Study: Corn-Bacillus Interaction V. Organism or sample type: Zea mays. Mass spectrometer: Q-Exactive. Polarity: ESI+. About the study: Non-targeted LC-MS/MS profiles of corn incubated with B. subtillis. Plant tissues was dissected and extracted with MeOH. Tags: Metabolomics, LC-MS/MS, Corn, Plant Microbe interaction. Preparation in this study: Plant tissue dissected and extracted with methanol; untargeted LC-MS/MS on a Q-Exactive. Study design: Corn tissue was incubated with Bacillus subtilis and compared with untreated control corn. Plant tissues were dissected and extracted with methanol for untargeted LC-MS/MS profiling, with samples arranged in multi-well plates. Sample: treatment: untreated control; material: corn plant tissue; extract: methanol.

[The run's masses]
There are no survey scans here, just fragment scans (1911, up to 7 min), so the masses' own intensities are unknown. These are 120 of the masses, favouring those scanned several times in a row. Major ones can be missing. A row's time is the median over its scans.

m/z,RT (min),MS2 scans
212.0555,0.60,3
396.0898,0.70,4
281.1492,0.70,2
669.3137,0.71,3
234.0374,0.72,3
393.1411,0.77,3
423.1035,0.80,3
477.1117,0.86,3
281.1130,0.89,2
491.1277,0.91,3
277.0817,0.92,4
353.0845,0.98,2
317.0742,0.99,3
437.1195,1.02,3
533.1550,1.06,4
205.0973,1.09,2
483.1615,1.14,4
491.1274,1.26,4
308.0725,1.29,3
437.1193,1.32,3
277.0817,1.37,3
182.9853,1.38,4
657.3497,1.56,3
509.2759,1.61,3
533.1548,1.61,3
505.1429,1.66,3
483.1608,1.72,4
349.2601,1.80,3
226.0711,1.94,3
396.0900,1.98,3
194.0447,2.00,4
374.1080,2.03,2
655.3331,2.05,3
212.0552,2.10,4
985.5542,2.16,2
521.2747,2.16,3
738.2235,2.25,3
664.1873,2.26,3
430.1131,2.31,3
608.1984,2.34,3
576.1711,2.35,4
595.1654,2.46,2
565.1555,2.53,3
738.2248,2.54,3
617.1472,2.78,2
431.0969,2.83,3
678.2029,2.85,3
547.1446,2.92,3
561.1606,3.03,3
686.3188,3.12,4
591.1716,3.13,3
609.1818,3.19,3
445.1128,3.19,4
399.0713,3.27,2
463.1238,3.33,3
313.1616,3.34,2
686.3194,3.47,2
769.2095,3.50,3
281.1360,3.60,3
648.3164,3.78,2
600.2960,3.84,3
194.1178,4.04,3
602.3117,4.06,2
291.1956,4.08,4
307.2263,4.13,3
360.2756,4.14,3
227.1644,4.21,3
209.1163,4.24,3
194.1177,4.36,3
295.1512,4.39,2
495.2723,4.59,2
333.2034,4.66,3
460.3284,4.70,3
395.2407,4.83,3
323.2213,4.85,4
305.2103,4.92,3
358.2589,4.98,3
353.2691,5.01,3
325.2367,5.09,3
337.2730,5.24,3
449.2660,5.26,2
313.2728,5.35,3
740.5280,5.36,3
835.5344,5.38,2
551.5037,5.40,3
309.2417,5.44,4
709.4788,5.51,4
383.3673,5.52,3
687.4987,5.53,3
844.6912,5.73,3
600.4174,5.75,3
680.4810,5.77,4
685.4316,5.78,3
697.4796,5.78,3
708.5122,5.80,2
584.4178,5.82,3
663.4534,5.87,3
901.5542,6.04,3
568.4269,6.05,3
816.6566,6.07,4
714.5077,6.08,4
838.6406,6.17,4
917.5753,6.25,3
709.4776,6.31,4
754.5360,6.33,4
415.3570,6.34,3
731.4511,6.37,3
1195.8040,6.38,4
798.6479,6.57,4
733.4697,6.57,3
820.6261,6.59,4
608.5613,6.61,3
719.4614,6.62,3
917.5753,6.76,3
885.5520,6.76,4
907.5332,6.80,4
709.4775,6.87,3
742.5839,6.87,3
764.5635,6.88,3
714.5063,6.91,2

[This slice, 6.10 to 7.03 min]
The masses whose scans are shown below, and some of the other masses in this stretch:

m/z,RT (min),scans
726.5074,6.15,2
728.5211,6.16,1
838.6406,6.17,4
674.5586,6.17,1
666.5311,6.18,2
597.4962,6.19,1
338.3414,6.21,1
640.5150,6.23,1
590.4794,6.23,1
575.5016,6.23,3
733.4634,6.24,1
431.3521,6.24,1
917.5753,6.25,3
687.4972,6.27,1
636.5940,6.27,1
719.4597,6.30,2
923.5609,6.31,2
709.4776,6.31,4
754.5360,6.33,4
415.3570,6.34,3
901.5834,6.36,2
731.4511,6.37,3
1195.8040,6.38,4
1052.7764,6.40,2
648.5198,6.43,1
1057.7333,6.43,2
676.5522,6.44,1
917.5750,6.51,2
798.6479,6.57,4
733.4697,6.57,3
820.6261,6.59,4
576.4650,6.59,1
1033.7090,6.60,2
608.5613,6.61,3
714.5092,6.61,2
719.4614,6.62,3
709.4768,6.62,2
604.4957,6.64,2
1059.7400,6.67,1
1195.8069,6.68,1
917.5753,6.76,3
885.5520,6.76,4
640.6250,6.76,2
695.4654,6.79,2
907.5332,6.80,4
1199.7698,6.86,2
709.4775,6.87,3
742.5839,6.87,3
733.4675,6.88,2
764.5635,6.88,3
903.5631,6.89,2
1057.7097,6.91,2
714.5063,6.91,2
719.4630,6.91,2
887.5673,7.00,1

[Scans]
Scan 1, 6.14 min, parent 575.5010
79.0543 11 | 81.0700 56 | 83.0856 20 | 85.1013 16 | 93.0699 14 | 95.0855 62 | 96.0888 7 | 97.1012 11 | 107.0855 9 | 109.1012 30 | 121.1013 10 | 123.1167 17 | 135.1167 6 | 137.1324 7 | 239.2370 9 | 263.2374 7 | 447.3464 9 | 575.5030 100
Tentative composition C37H67O4+. This spectrum alone may not be enough to confirm it. Confidence 0.55.

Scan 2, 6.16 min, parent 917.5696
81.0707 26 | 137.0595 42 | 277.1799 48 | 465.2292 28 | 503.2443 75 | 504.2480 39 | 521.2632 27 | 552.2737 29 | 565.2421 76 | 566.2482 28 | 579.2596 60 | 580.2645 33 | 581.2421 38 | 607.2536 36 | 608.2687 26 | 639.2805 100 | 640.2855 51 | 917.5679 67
By mass alone: 81.0707 C6H9+.

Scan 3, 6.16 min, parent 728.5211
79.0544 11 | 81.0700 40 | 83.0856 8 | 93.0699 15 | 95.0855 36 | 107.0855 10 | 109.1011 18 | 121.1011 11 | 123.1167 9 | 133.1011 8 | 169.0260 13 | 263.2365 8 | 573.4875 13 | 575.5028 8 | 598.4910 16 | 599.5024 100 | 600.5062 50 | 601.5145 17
Fragments: 599.5024 C39H67O4+, 95.0855 C7H11+, 81.0700 C6H9+. [M+NH4]+ of C40H71O8P; probably CCCCCC=CCC=CCCCCCCCC(=O)OCC(COP(=O)(O)OC)OC(=O)CCCCCCCC=CCC=CCCCCC or a near isomer. Confidence 0.72.

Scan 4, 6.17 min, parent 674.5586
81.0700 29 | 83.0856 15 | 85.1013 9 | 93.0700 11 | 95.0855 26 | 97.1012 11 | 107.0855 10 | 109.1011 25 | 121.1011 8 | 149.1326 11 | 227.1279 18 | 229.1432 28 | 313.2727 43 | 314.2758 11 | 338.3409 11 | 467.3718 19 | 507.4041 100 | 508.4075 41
Peaks explained: 313.2727 C19H37O3+, 229.1432 C12H21O4+, 81.0700 C6H9+. Ion C38H76NO8+, likely [M+NH4]+ of C38H72O8; structure open. Confidence 0.74.

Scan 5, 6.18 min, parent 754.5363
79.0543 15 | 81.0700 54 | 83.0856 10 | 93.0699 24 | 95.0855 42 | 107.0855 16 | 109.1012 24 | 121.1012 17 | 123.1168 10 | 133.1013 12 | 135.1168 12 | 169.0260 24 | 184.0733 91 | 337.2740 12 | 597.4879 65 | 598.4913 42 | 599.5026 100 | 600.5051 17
Lipid: PC 34:4 (C42H76NO8P, [M+H]+).

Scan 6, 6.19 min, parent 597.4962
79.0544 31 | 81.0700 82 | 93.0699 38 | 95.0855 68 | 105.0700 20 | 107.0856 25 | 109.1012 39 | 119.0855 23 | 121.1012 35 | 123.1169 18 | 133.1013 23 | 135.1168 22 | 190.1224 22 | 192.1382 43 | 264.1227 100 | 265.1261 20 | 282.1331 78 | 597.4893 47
By mass alone: 121.1012 C9H13+, 109.1012 C8H13+, 95.0855 C7H11+, 93.0699 C7H9+, 81.0700 C6H9+.

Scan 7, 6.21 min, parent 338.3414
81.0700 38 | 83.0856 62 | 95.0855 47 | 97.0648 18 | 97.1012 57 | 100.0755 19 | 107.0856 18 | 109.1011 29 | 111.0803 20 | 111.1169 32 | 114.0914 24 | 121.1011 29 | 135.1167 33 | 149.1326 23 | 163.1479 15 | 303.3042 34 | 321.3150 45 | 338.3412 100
Losses from the precursor: NH3 to 321.3150, H2O + NH3 to 303.3042. Ion C22H44NO+, likely [M+H]+ of C22H43NO; structure open. Confidence 0.98. Class: Fatty Acyls.

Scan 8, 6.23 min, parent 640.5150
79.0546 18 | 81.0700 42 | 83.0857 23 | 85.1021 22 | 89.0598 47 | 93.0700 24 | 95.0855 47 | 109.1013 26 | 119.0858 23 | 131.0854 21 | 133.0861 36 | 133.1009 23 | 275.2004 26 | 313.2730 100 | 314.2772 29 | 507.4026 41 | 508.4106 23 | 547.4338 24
Ion C37H70NO7+, likely [M+NH4]+ of C37H66O7; structure open. A better scan would help confirm this. Confidence 0.78.

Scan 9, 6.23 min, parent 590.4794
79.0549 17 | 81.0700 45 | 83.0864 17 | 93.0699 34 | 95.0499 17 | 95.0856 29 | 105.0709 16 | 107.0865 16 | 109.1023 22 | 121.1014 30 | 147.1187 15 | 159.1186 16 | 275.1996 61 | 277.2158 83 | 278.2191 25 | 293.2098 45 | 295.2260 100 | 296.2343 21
Ion C36H64NO5+, likely [M+NH4]+ of C36H60O5; structure open. A better scan would help confirm this. Confidence 0.84.

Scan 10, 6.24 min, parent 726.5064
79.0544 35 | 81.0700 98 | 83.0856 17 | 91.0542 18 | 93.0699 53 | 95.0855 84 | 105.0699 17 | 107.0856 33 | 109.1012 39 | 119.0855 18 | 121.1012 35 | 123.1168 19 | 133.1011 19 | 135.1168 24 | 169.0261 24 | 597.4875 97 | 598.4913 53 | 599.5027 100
Fragment formulas: 599.5027 C39H67O4+, 95.0855 C7H11+, 81.0700 C6H9+. [M+NH4]+ of C40H69O8P; a weak lead is CCC=CCC=CCC=CCCCCCCCC(=O)OC(COC(=O)CCCCCCCC=CCC=CCCCCC)COP(=O)(O)OC or something close to it. Confidence 0.65. Class: Glycerophospholipids.

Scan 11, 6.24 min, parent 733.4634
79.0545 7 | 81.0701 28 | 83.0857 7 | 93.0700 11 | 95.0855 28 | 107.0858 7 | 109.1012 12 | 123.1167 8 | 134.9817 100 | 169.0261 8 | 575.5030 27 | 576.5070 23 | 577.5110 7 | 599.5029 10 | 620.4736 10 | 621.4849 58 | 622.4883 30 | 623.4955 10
By mass alone: 123.1167 C9H15+, 109.1012 C8H13+, 95.0855 C7H11+, 93.0700 C7H9+, 81.0701 C6H9+.

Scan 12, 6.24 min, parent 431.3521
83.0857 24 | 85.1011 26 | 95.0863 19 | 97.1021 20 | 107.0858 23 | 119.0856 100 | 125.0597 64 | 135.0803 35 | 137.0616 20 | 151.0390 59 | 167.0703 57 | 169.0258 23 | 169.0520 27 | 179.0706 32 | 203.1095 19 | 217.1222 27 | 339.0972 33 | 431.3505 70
Ion C28H47O3+, likely [M+H]+ of C28H46O3; structure open. Confidence 0.77.

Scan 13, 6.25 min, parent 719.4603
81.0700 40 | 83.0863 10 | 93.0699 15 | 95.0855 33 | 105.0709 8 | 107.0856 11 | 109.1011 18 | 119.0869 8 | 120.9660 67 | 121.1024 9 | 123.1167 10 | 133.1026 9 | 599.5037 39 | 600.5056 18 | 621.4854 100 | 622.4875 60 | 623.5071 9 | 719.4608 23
Losses from the precursor: H3PO4 to 621.4854. Assigned product ions: 621.4854 C39H66NaO4+, 81.0700 C6H9+. Tentative composition C39H69NaO8P+. Confidence 0.55.

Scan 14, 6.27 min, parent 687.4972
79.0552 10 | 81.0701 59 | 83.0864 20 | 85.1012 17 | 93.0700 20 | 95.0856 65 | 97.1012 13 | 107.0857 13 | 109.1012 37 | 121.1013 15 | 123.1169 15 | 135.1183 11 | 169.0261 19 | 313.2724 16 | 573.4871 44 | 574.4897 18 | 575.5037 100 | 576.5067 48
Ion C38H72O8P+, likely [M+H]+ of C38H71O8P; structure open. Confidence 0.96.

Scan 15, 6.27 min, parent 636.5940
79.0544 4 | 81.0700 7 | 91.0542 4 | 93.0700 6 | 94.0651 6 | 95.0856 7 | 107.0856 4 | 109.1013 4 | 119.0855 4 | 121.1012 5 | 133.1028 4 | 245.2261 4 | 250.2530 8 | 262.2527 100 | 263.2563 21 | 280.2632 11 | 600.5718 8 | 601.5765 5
The ion is C40H78NO4+. Confidence 1.00. Class: Fatty Acyls.

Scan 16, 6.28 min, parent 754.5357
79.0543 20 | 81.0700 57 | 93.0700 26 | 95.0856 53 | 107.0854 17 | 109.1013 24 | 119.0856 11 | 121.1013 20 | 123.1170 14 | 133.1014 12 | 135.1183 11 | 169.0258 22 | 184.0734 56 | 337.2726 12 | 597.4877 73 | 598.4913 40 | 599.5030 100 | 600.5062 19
Assigned ions: 599.5030 C39H67O4+, 81.0700 C6H9+. PC 34:4, C42H76NO8P, [M+H]+; phosphatidylcholine by its class-specific fragments.

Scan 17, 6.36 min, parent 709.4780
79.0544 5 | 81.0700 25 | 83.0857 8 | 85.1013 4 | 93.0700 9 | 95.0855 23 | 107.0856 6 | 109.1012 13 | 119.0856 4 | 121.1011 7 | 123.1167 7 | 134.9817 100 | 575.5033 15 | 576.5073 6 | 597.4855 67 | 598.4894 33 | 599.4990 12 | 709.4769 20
Elutes with scan 14, and together they fit one molecule, C38H71O8P, as [M+H]+ there and [M+Na]+ here. So this ion is probably C38H71NaO8P+.

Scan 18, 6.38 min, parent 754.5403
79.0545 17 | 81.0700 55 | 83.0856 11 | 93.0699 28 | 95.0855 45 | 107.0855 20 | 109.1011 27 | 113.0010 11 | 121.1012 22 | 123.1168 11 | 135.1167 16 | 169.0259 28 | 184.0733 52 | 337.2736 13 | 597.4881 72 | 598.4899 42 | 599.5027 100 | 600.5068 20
PC 34:4, C42H76NO8P, [M+H]+; phosphatidylcholine by its class-specific fragments.

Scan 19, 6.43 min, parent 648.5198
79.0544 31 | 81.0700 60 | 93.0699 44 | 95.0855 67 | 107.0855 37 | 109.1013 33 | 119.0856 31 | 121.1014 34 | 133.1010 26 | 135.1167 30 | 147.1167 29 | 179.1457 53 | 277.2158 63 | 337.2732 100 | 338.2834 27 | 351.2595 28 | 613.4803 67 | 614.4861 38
The ion is C39H70NO6+. Confidence 0.98.

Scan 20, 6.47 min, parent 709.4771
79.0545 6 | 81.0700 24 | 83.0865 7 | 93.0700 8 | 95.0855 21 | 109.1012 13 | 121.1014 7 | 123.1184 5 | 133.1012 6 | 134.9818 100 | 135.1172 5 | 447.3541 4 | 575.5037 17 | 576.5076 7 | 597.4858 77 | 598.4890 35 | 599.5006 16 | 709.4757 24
This mass peaks at the same time as that of scan 14, and together they fit one molecule, C38H71O8P, as [M+H]+ there and [M+Na]+ here. The ion is then C38H71NaO8P+.

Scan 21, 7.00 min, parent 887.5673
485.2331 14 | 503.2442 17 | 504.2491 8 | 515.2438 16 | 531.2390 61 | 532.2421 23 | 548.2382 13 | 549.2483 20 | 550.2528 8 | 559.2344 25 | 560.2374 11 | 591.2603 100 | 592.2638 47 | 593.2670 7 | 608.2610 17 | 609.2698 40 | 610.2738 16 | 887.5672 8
Ion C45H84NaO15+, likely [M+Na]+ of C45H84O15; structure open. A better scan would help confirm this. Confidence 0.86.

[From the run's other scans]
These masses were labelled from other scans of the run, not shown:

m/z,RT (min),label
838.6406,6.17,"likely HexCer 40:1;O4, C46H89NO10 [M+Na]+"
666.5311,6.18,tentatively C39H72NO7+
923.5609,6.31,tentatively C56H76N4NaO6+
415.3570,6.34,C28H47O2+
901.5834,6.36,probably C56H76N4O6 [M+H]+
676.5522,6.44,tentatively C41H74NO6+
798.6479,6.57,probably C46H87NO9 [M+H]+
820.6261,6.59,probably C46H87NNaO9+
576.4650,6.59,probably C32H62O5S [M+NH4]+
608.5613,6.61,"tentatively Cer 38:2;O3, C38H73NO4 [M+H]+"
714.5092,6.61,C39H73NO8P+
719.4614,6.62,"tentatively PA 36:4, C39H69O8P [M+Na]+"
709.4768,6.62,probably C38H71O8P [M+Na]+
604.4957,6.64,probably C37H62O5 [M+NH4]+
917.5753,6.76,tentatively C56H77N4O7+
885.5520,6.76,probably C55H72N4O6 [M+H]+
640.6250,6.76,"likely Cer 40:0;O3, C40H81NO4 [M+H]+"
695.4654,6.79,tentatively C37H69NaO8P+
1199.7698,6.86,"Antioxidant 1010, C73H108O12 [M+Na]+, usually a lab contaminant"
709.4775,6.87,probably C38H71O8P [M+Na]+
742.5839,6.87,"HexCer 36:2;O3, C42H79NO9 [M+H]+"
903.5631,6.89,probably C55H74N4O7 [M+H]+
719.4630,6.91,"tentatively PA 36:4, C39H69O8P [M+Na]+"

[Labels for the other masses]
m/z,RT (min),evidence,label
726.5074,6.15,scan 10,"tentatively CCC=CCC=CCC=CCCCCCCCC(=O)OC(COC(=O)CCCCCCCC=CCC=CCCCCC)COP(=O)(O)OC or an isomer, C40H69O8P [M+NH4]+"
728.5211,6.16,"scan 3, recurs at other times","likely CCCCCC=CCC=CCCCCCCCC(=O)OCC(COP(=O)(O)OC)OC(=O)CCCCCCCC=CCC=CCCCCC or an isomer, C40H71O8P [M+NH4]+ (perhaps background, or a peak's tail)"
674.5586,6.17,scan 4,probably C38H72O8 [M+NH4]+
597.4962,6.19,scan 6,unassigned
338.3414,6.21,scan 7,probably C22H43NO [M+H]+
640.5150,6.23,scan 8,probably C37H66O7 [M+NH4]+
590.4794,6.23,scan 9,probably C36H60O5 [M+NH4]+
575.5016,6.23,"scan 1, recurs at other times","tentatively C37H67O4+ (perhaps background, or a peak's tail)"
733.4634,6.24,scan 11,unassigned
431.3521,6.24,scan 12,probably C28H46O3 [M+H]+
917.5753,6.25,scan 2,unassigned
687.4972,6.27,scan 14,probably C38H71O8P [M+H]+
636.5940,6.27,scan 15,C40H78NO4+
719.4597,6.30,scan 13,tentatively C39H69NaO8P+
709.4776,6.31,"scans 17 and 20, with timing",probably [M+Na]+ of the molecule that gives 687.4972 (C38H71O8P)
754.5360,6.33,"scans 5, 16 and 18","PC 34:4, C42H76NO8P [M+H]+"
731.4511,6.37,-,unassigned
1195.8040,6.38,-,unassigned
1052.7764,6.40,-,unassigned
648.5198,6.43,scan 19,C39H70NO6+
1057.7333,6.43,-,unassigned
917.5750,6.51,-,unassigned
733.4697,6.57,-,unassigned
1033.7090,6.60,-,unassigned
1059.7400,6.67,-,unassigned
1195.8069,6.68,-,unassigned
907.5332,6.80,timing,probably [M+Na]+ of the molecule that gives 885.5520 (C55H72N4O6)
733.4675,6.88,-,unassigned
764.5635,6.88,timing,probably [M+Na]+ of the molecule that gives 742.5839 (HexCer 36:2;O3)
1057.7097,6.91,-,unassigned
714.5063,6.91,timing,probably [M+NH4]+ of the molecule that gives 719.4630 (tentatively PA 36:4)
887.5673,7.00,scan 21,probably C45H84O15 [M+Na]+

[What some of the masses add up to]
- At 6.27 min, 2 masses probably come from one molecule, C38H71O8P: 687.4972 [M+H]+ and 709.4776 [M+Na]+.
- At 6.76 min, 2 masses probably come from one molecule, C55H72N4O6: 885.5520 [M+H]+ and 907.5332 [M+Na]+.
- At 6.87 min, 2 masses probably come from one molecule, HexCer 36:2;O3 (C42H79NO9): 742.5839 [M+H]+ and 764.5635 [M+Na]+.
- At 6.91 min, 2 masses probably come from one molecule, tentatively PA 36:4 (C39H69O8P): 719.4630 [M+Na]+ and 714.5063 [M+NH4]+.